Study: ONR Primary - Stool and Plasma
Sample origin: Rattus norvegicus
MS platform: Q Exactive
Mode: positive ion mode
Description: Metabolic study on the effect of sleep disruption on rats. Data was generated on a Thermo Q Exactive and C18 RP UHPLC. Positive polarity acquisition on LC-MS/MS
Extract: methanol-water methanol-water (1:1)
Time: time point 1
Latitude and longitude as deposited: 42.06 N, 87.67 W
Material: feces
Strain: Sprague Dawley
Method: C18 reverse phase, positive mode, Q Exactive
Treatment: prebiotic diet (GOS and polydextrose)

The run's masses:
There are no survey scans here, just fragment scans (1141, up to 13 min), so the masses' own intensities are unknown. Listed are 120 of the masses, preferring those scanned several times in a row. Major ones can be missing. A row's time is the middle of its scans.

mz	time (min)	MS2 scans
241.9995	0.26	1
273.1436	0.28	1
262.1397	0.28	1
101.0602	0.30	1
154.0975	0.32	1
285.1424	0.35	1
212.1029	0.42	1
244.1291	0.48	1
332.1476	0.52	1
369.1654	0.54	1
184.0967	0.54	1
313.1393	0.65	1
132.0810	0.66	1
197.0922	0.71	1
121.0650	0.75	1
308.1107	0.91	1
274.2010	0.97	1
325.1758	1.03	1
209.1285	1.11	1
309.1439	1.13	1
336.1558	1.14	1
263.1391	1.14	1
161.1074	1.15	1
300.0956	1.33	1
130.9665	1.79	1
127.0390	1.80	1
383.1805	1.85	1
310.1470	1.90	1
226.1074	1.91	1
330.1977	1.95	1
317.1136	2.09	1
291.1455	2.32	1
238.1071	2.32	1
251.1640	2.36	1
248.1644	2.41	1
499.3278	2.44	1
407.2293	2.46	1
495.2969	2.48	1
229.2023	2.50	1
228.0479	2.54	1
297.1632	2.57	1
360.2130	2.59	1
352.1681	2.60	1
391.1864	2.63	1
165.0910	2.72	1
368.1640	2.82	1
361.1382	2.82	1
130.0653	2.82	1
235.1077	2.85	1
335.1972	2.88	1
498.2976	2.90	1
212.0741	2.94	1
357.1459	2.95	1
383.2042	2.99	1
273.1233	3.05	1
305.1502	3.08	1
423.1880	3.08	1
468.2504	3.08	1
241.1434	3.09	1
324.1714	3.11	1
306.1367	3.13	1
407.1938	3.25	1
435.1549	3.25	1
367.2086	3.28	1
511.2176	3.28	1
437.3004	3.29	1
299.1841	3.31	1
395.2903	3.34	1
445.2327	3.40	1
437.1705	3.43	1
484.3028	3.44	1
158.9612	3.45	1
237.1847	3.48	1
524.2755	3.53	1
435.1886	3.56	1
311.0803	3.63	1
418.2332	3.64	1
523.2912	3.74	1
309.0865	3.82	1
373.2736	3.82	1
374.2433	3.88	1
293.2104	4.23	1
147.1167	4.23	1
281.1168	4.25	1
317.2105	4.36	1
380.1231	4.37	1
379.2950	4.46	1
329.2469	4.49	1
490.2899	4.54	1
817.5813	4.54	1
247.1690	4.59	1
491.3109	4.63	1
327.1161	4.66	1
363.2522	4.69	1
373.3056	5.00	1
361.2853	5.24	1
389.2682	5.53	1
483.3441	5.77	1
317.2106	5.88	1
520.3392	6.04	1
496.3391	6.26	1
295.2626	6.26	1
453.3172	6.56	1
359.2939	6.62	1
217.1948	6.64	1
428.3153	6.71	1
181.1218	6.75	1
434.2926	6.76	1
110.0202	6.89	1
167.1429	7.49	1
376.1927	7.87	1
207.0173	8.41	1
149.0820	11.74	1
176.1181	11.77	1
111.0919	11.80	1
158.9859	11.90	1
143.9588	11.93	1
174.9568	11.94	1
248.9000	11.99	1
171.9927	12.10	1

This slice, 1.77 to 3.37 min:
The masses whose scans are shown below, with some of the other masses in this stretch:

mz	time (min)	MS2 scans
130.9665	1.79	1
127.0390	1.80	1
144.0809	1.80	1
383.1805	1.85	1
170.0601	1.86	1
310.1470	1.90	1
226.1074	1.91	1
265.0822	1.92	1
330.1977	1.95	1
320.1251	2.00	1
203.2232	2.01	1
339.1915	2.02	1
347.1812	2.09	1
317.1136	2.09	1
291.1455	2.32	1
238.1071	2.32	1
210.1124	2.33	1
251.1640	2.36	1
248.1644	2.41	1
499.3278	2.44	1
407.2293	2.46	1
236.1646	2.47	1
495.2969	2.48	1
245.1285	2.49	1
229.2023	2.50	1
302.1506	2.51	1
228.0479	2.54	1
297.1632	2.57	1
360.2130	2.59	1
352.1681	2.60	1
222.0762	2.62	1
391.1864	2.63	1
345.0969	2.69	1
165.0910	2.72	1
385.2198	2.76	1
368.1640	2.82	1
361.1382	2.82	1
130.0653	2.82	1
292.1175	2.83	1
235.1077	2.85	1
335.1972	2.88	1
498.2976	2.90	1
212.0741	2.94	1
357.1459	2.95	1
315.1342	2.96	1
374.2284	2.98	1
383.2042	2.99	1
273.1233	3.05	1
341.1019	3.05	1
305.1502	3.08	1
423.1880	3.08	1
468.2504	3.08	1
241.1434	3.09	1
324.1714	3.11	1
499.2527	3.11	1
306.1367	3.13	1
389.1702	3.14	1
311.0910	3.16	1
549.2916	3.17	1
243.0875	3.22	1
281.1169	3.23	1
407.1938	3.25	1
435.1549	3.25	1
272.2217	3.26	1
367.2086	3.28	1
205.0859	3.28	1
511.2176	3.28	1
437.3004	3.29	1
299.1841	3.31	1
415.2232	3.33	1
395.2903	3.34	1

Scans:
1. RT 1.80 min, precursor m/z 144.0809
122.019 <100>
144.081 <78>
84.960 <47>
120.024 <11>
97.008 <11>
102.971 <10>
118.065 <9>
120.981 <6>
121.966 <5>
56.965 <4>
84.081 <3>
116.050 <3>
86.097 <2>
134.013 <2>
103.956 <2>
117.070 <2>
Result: Ion formula C10H10N+; adduct and structure open. Possibly formed in the source. Much of the strong signal is not assigned to this ion.

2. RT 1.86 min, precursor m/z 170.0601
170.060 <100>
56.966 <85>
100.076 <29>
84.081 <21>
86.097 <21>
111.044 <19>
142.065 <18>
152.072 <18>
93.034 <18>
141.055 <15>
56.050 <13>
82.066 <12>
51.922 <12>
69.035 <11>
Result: Ion formula probably C11H8NO+. Another ion of the same compound would help confirm this.

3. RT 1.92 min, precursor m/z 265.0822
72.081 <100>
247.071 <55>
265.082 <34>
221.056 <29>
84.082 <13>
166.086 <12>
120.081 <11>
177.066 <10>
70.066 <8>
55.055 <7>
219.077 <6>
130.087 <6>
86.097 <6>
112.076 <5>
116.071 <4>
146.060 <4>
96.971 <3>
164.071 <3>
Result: Formula only (level 4): C12H12N2O5, [M+H]+.
Peak formulas, by exact mass: 55.055 C4H7+; 70.066 C4H8N+; 112.076 C6H10NO+; 120.081 C8H10N+; 166.086 C9H12NO2+ (C3HNO3 lost); 177.066 C9H9N2O2+ (C3H4O3 lost); 219.077 C11H11N2O3+ (CH2O2 lost); 221.056 C10H9N2O4+ (C2H4O lost); 247.071 C12H11N2O4+ (H2O lost); 265.082 precursor

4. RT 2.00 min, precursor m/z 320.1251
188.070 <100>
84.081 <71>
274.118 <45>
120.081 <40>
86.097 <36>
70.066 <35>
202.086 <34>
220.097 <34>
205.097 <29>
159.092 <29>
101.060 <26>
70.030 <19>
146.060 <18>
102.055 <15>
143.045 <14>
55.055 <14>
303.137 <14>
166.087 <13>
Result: Small ions: 159.092 C10H11N2+, 143.045 C5H7N2O3+, 120.081 C8H10N+, 102.055 C4H8NO2+, 101.060 C5H9O2+, 86.097 C5H12N+, 84.081 C5H10N+, 70.066 C4H8N+. Commonly read as 159.092 (tryptophan immonium), 120.081 (phenylalanine immonium), 86.097 (leucine or isoleucine immonium), though other structures fit.

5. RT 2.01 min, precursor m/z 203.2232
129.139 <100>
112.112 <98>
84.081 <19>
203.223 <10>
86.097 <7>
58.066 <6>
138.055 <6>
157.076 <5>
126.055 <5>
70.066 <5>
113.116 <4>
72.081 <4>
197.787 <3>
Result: Spermine, C10H26N4, [M+H]+, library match (level 2). SMILES NCCCNCCCCNCCCN.
Peak formulas, by exact mass: 58.066 C3H8N+; 70.066 C4H8N+; 72.081 C4H10N+; 84.081 C5H10N+; 129.139 C7H17N2+ (C3H10N2 lost); 203.223 precursor

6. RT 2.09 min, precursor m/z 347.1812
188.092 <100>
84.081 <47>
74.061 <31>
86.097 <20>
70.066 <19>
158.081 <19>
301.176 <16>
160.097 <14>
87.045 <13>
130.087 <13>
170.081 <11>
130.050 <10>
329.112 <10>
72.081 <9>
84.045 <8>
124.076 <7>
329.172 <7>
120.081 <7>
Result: Formula only (level 4): C15H26N2O7, [M+H]+.
Peak formulas, by exact mass: 70.066 C4H8N+; 72.081 C4H10N+; 74.061 C3H8NO+; 84.045 C4H6NO+; 84.081 C5H10N+; 86.097 C5H12N+; 87.045 C4H7O2+; 120.081 C8H10N+; 124.076 C7H10NO+; 130.050 C5H8NO3+; 130.087 C6H12NO2+; 158.081 C7H12NO3+; 160.097 C7H14NO3+; 170.081 C8H12NO3+; 188.092 C8H14NO4+; 301.176 C14H25N2O5+ (CH2O2 lost); 329.172 C15H25N2O6+ (H2O lost)

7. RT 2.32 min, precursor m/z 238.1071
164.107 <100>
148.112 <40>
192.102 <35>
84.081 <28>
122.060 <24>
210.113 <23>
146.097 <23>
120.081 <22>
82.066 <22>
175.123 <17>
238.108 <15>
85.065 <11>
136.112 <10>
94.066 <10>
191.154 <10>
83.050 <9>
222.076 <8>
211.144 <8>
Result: Likely formula C12H15NO4 ([M+H]+, ion C12H16NO4+). Confidence 0.75.
Peak formulas, by exact mass: 82.066 C5H8N+; 83.050 C5H7O+; 84.081 C5H10N+; 85.065 C5H9O+; 94.066 C6H8N+; 120.081 C8H10N+; 122.060 C7H8NO+; 136.112 C9H14N+; 146.097 C10H12N+ (C2H4O4 lost); 148.112 C10H14N+ (C2H2O4 lost); 164.107 C10H14NO+ (C2H2O3 lost); 192.102 C11H14NO2+ (CH2O2 lost); 210.113 C11H16NO3+ (CO lost); 222.076 C11H12NO4+ (CH4 lost); 238.108 precursor

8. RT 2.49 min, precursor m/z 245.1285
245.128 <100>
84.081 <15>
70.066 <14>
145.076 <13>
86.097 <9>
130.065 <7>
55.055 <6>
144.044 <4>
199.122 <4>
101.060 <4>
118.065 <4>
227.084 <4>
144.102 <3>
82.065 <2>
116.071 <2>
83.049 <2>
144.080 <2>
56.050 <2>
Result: Ion formula C14H17N2O2+; adduct and structure open. Confidence 0.97.
Peak formulas, by exact mass: 55.055 C4H7+; 56.050 C3H6N+; 70.066 C4H8N+; 82.065 C5H8N+; 83.049 C5H7O+; 84.081 C5H10N+; 86.097 C5H12N+; 101.060 C5H9O2+; 116.071 C5H10NO2+; 118.065 C8H8N+; 130.065 C9H8N+; 144.044 C9H6NO+; 145.076 C9H9N2+; 199.122 C13H15N2+ (CH2O2 lost); 245.128 precursor
Possible structures for C14H16N2O2 [M+H]+ (probability): 2-(1H-indol-3-ylmethylideneamino)-3-methylbutanoic acid, CC(C)C(N=Cc1c[nH]c2ccccc12)C(=O)O, p=0.13; none of these, p=0.87

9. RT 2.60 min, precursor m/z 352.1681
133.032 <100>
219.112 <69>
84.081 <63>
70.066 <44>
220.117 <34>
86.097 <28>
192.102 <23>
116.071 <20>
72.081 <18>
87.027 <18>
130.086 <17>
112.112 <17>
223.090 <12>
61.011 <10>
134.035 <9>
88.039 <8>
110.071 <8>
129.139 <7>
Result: Small ions: 130.086 C6H12NO2+, 129.139 C7H17N2+, 116.071 C5H10NO2+, 112.112 C7H14N+, 110.071 C5H8N3+, 88.039 C3H6NO2+, 86.097 C5H12N+, 84.081 C5H10N+, 72.081 C4H10N+, 70.066 C4H8N+. Commonly read as 86.097 (leucine or isoleucine immonium), 84.081 (lysine or pipecolate immonium), 70.066 (proline immonium), though other structures fit. Ranked ion formulas (unconfirmed): C17H26N3O3S+, score 0.47.

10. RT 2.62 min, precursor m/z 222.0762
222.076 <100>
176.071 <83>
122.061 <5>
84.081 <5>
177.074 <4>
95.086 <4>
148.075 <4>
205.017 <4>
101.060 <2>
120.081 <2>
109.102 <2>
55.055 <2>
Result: Ion formula probably C11H12NO4+. Confidence 0.59.
Peak formulas, by exact mass: 122.061 C7H8NO+; 148.075 C9H10NO+ (C2H2O3 lost); 176.071 C10H10NO2+ (CH2O2 lost); 222.076 precursor

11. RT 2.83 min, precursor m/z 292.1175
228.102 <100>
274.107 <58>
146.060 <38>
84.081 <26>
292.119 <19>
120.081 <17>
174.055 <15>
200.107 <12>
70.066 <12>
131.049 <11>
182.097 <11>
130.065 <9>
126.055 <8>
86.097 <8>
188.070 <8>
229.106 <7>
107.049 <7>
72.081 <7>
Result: Ion formula C15H18NO5+; adduct and structure open. Confidence 0.99. Class: Carboxylic acids and derivatives.
Peak formulas, by exact mass: 70.066 C4H8N+; 72.081 C4H10N+; 84.081 C5H10N+; 86.097 C5H12N+; 107.049 C7H7O+; 120.081 C8H10N+; 126.055 C6H8NO2+; 130.065 C9H8N+; 131.049 C9H7O+; 146.060 C9H8NO+; 174.055 C10H8NO2+; 182.097 C13H12N+; 188.070 C11H10NO2+; 200.107 C13H14NO+ (C2H4O4 lost); 228.102 C14H14NO2+ (CH2O2 + H2O lost); 274.107 C15H16NO4+ (H2O lost); 292.119 precursor
Possible structures for C15H17NO5 [M+H]+ (probability): O=C(O)CC=CCC(=O)NC(Cc1ccccc1)C(=O)O (in silico), p=0.14; none of these, p=0.86

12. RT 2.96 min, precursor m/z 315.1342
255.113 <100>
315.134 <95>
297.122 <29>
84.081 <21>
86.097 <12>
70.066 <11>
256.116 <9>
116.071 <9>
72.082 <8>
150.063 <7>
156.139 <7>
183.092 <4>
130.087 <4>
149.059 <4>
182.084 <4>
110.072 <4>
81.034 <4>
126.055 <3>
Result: Ranked ion formulas (unconfirmed): C17H19N2O4+, score 0.89. If right, neutral C17H18N2O4, [M+H]+. Under C17H19N2O4+: assigned product ions: 255.113 C15H15N2O2+, 183.092 C12H11N2+, 149.059 C9H9O2+, 130.087 C6H12NO2+, 116.071 C5H10NO2+, 86.097 C5H12N+, 84.081 C5H10N+, 81.034 C5H5O+, 72.082 C4H10N+, 70.066 C4H8N+.

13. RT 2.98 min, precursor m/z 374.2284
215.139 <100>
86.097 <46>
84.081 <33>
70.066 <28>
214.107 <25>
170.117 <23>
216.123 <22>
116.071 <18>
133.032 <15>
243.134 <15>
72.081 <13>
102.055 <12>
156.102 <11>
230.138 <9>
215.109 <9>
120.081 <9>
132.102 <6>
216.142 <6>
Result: Likely formula C17H31N3O6 ([M+H]+, ion C17H32N3O6+). Confidence 0.88.
Peak formulas, by exact mass: 70.066 C4H8N+; 72.081 C4H10N+; 84.081 C5H10N+; 86.097 C5H12N+; 102.055 C4H8NO2+; 116.071 C5H10NO2+; 120.081 C8H10N+; 132.102 C6H14NO2+; 156.102 C8H14NO2+; 170.117 C9H16NO2+; 214.107 C10H16NO4+; 215.139 C10H19N2O3+; 216.123 C10H18NO4+; 230.138 C11H20NO4+; 243.134 C11H19N2O4+

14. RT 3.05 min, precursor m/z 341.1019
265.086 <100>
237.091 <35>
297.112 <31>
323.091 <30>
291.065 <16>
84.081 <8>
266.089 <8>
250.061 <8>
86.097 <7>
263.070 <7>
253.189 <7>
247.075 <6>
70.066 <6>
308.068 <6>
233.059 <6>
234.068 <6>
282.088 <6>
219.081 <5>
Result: Likely formula C19H16O6 ([M+H]+, ion C19H17O6+). Confidence 0.96.
Peak formulas, by exact mass: 219.081 C16H11O+; 237.091 C16H13O2+; 263.070 C17H11O3+ (C2H6O3 lost); 265.086 C17H13O3+ (C2H4O3 lost); 291.065 C18H11O4+; 297.112 C18H17O4+ (CO2 lost); 323.091 C19H15O5+ (H2O lost)

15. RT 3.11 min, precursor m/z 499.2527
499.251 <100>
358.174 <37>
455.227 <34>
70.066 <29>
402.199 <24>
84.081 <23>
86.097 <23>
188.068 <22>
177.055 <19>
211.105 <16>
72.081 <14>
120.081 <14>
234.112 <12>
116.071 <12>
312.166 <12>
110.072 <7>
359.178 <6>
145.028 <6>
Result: Likely formula C24H36N4O6 ([M+Na]+, ion C24H36N4NaO6+). Confidence 0.94.
Peak formulas, by exact mass: 70.066 C4H8N+; 72.081 C4H10N+; 84.081 C5H10N+; 86.097 C5H12N+; 110.072 C5H8N3+; 116.071 C5H10NO2+; 120.081 C8H10N+; 145.028 C9H5O2+; 177.055 C10H9O3+; 188.068 C9H11NNaO2+; 234.112 C13H16NO3+; 358.174 C17H25N3NaO4+; 402.199 C19H29N3NaO5+ (C5H7NO lost); 455.227 C22H32N4NaO5+ (C2H4O lost); 499.251 precursor
Possible structures for C24H36N4O6 [M+Na]+ (probability): CCC(C)C(N)C(=O)NC(C(=O)NC(Cc1ccccc1)C(=O)N1CCCC1C(=O)O)C(C)O (in silico), p=0.10; CCC(C)C(NC(=O)C(N)C(C)O)C(=O)NC(Cc1ccccc1)C(=O)N1CCCC1C(=O)O (in silico), p=0.04; none of these, p=0.86

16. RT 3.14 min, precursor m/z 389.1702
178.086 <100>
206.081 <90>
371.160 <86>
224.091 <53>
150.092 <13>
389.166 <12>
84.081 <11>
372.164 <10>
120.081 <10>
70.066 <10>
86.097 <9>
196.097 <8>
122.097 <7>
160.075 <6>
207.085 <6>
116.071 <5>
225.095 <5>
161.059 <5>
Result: Ion formula C20H25N2O6+; adduct and structure open. Confidence 0.91. Class: Carboxylic acids and derivatives.
Peak formulas, by exact mass: 70.066 C4H8N+; 84.081 C5H10N+; 86.097 C5H12N+; 116.071 C5H10NO2+; 120.081 C8H10N+; 122.097 C8H12N+; 150.092 C9H12NO+; 160.075 C10H10NO+; 161.059 C10H9O2+; 178.086 C10H12NO2+; 196.097 C10H14NO3+; 206.081 C11H12NO3+; 224.091 C11H14NO4+; 371.160 C20H23N2O5+ (H2O lost)

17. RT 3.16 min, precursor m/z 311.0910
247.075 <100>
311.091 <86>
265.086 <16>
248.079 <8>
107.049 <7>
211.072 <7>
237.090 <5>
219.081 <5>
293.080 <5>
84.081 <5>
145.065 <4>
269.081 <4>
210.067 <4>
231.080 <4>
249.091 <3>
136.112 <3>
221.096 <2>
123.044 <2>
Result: Ion formula C18H15O5+; adduct and structure open. Confidence 1.00.
Peak formulas, by exact mass: 107.049 C7H7O+; 145.065 C10H9O+; 219.081 C16H11O+ (C2H4O4 lost); 247.075 C17H11O2+ (CH2O2 + H2O lost); 265.086 C17H13O3+ (CH2O2 lost); 269.081 C16H13O4+ (C2H2O lost); 293.080 C18H13O4+ (H2O lost); 311.091 precursor

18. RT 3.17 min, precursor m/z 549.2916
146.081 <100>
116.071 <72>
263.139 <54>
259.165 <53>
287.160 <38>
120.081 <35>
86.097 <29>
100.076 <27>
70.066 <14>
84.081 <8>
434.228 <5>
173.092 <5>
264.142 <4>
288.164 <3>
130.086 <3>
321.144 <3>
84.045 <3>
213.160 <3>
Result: Likely formula C27H40N4O8 ([M+H]+, ion C27H41N4O8+). Confidence 0.97.
Peak formulas, by exact mass: 70.066 C4H8N+; 84.081 C5H10N+; 86.097 C5H12N+; 100.076 C5H10NO+; 116.071 C5H10NO2+; 120.081 C8H10N+; 146.081 C6H12NO3+; 173.092 C7H13N2O3+; 259.165 C12H23N2O4+; 287.160 C13H23N2O5+; 434.228 C22H32N3O6+

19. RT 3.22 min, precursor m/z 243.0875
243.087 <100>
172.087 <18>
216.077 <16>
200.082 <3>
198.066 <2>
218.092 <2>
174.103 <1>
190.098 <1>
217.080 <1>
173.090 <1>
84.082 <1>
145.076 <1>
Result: C12H10N4O2, seen as [M+H]+. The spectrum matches lumichrome, Cc1cc2nc3[nH]c(=O)[nH]c(=O)c3nc2cc1C (MSI level 2). Class: Organoheterocyclic compounds / Pteridines and derivatives.
Peak formulas, by exact mass: 145.076 C9H9N2+ (C3H2N2O2 lost); 172.087 C10H10N3+ (C2HNO2 lost); 198.066 C11H8N3O+ (CH3NO lost); 200.082 C11H10N3O+ (HNCO lost); 216.077 C11H10N3O2+ (HCN lost); 243.087 precursor

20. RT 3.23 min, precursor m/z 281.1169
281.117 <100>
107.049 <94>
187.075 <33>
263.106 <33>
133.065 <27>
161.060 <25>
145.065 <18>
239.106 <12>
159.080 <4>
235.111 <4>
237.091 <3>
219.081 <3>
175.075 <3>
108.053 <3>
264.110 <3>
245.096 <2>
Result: Ion formula C18H17O3+; adduct and structure open. Confidence 1.00.
Peak formulas, by exact mass: 107.049 C7H7O+; 133.065 C9H9O+; 145.065 C10H9O+; 159.080 C11H11O+; 161.060 C10H9O2+; 187.075 C12H11O2+ (C6H6O lost); 239.106 C16H15O2+ (C2H2O lost); 263.106 C18H15O2+ (H2O lost); 281.117 precursor

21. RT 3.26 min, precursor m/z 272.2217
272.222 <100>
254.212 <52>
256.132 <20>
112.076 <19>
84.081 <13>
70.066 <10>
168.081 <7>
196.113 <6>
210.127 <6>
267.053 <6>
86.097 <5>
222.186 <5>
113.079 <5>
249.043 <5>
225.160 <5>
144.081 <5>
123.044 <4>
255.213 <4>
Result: Ion formula C15H30NO3+; adduct and structure open. Confidence 0.98.
Peak formulas, by exact mass: 70.066 C4H8N+; 84.081 C5H10N+; 86.097 C5H12N+; 112.076 C6H10NO+; 123.044 C7H7O2+; 222.186 C14H24NO+; 254.212 C15H28NO2+ (H2O lost); 272.222 precursor

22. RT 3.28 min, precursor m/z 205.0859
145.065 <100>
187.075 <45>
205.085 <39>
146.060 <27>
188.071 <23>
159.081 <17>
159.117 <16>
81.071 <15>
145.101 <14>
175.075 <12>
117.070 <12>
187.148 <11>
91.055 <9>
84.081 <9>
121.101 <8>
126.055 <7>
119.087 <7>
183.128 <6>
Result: Ion formula C12H13O3+; adduct and structure open. Confidence 1.00.
Peak formulas, by exact mass: 81.071 C6H9+; 91.055 C7H7+; 117.070 C9H9+ (C3H4O3 lost); 119.087 C9H11+ (C3H2O3 lost); 121.101 C9H13+ (C3O3 lost); 145.065 C10H9O+ (C2H4O2 lost); 159.081 C11H11O+ (CH2O2 lost); 175.075 C11H11O2+ (CH2O lost); 187.075 C12H11O2+ (H2O lost); 205.085 precursor

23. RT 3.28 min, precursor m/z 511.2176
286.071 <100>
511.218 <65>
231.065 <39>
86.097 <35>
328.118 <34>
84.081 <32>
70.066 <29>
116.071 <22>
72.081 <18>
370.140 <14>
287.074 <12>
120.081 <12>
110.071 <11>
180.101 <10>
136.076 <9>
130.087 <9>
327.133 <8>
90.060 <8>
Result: Small ions: 136.076 C8H10NO+, 130.087 C6H12NO2+, 120.081 C8H10N+, 116.071 C5H10NO2+, 110.071 C5H8N3+, 86.097 C5H12N+, 84.081 C5H10N+, 72.081 C4H10N+, 70.066 C4H8N+. Commonly read as 86.097 (leucine or isoleucine immonium), 84.081 (lysine or pipecolate immonium), 70.066 (proline immonium), though other structures fit.

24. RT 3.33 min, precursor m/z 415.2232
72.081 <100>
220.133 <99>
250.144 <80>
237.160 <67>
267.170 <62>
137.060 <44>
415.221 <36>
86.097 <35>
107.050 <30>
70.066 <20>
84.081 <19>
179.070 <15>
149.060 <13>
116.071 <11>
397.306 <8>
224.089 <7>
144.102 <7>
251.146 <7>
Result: Likely formula C23H30N2O5 ([M+H]+, ion C23H31N2O5+). Confidence 0.98.
Peak formulas, by exact mass: 70.066 C4H8N+; 72.081 C4H10N+; 84.081 C5H10N+; 86.097 C5H12N+; 107.050 C7H7O+; 116.071 C5H10NO2+; 137.060 C8H9O2+; 144.102 C7H14NO2+; 149.060 C9H9O2+; 179.070 C10H11O3+; 220.133 C13H18NO2+; 237.160 C13H21N2O2+; 250.144 C14H20NO3+; 267.170 C14H23N2O3+; 415.221 precursor
Possible structures for C23H30N2O5 [M+H]+ (probability): COc1cc(CCC(=O)NCCCCNC(=O)CCc2ccc(O)cc2)ccc1O (in silico), p=0.21; none of these, p=0.79

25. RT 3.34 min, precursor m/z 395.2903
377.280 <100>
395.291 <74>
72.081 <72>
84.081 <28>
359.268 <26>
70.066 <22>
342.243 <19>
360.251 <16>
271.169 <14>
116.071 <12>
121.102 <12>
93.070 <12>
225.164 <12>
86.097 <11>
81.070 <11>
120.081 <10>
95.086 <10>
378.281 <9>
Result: Likely formula C22H38N2O4 ([M+H]+, ion C22H39N2O4+). Confidence 0.93.
Peak formulas, by exact mass: 70.066 C4H8N+; 72.081 C4H10N+; 81.070 C6H9+; 84.081 C5H10N+; 86.097 C5H12N+; 93.070 C7H9+; 95.086 C7H11+; 116.071 C5H10NO2+; 120.081 C8H10N+; 121.102 C9H13+; 342.243 C22H32NO2+ (2 H2O + NH3 lost); 377.280 C22H37N2O3+ (H2O lost); 395.291 precursor

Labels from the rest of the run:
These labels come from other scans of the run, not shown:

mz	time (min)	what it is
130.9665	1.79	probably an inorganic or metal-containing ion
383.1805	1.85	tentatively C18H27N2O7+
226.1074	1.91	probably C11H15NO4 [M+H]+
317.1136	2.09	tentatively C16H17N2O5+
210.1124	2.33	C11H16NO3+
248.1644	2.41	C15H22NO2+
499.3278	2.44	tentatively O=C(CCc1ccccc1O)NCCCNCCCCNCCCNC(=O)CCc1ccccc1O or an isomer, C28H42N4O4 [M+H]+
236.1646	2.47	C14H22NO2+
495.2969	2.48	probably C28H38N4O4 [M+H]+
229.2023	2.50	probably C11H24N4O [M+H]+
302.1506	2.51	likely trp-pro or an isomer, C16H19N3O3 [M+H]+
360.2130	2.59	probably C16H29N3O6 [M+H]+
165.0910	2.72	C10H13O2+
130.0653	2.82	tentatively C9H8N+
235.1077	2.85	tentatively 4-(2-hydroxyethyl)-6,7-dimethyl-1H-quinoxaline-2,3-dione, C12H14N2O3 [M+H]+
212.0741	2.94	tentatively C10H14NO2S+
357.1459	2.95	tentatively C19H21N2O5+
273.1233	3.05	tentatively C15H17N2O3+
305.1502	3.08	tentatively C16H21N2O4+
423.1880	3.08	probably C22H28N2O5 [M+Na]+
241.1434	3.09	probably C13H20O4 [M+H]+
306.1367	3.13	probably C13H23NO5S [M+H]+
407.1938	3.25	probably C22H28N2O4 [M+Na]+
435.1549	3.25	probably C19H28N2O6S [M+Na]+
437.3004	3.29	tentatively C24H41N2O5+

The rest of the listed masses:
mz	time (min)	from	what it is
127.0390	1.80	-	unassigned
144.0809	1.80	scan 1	probably C10H10N+ (the spectrum may be mixed)
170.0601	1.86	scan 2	tentatively C11H8NO+
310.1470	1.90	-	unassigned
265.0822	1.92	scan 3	probably C12H12N2O5 [M+H]+
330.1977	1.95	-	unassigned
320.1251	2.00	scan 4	unassigned
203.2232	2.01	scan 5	putatively Spermine, C10H26N4 [M+H]+
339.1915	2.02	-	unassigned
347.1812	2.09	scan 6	probably C15H26N2O7 [M+H]+
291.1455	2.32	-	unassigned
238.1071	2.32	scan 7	probably C12H15NO4 [M+H]+
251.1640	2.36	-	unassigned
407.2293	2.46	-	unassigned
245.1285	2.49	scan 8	C14H17N2O2+
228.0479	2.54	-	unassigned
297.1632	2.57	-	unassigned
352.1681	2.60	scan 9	unassigned
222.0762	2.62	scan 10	tentatively C11H12NO4+
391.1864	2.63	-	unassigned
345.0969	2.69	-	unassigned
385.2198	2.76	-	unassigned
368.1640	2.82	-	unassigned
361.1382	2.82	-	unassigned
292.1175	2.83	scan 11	C15H18NO5+
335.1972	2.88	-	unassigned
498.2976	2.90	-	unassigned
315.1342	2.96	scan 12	unassigned
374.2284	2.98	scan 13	probably C17H31N3O6 [M+H]+
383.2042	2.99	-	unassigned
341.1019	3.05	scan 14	probably C19H16O6 [M+H]+
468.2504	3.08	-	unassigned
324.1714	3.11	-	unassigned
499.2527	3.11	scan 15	probably C24H36N4O6 [M+Na]+
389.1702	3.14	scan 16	C20H25N2O6+
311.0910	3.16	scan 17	C18H15O5+
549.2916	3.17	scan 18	probably C27H40N4O8 [M+H]+
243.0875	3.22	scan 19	putatively lumichrome, C12H10N4O2 [M+H]+
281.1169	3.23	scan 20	C18H17O3+
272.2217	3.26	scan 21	C15H30NO3+
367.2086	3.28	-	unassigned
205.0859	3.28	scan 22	C12H13O3+
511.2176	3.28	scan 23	unassigned
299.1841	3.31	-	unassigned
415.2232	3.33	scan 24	probably C23H30N2O5 [M+H]+
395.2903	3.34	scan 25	probably C22H38N2O4 [M+H]+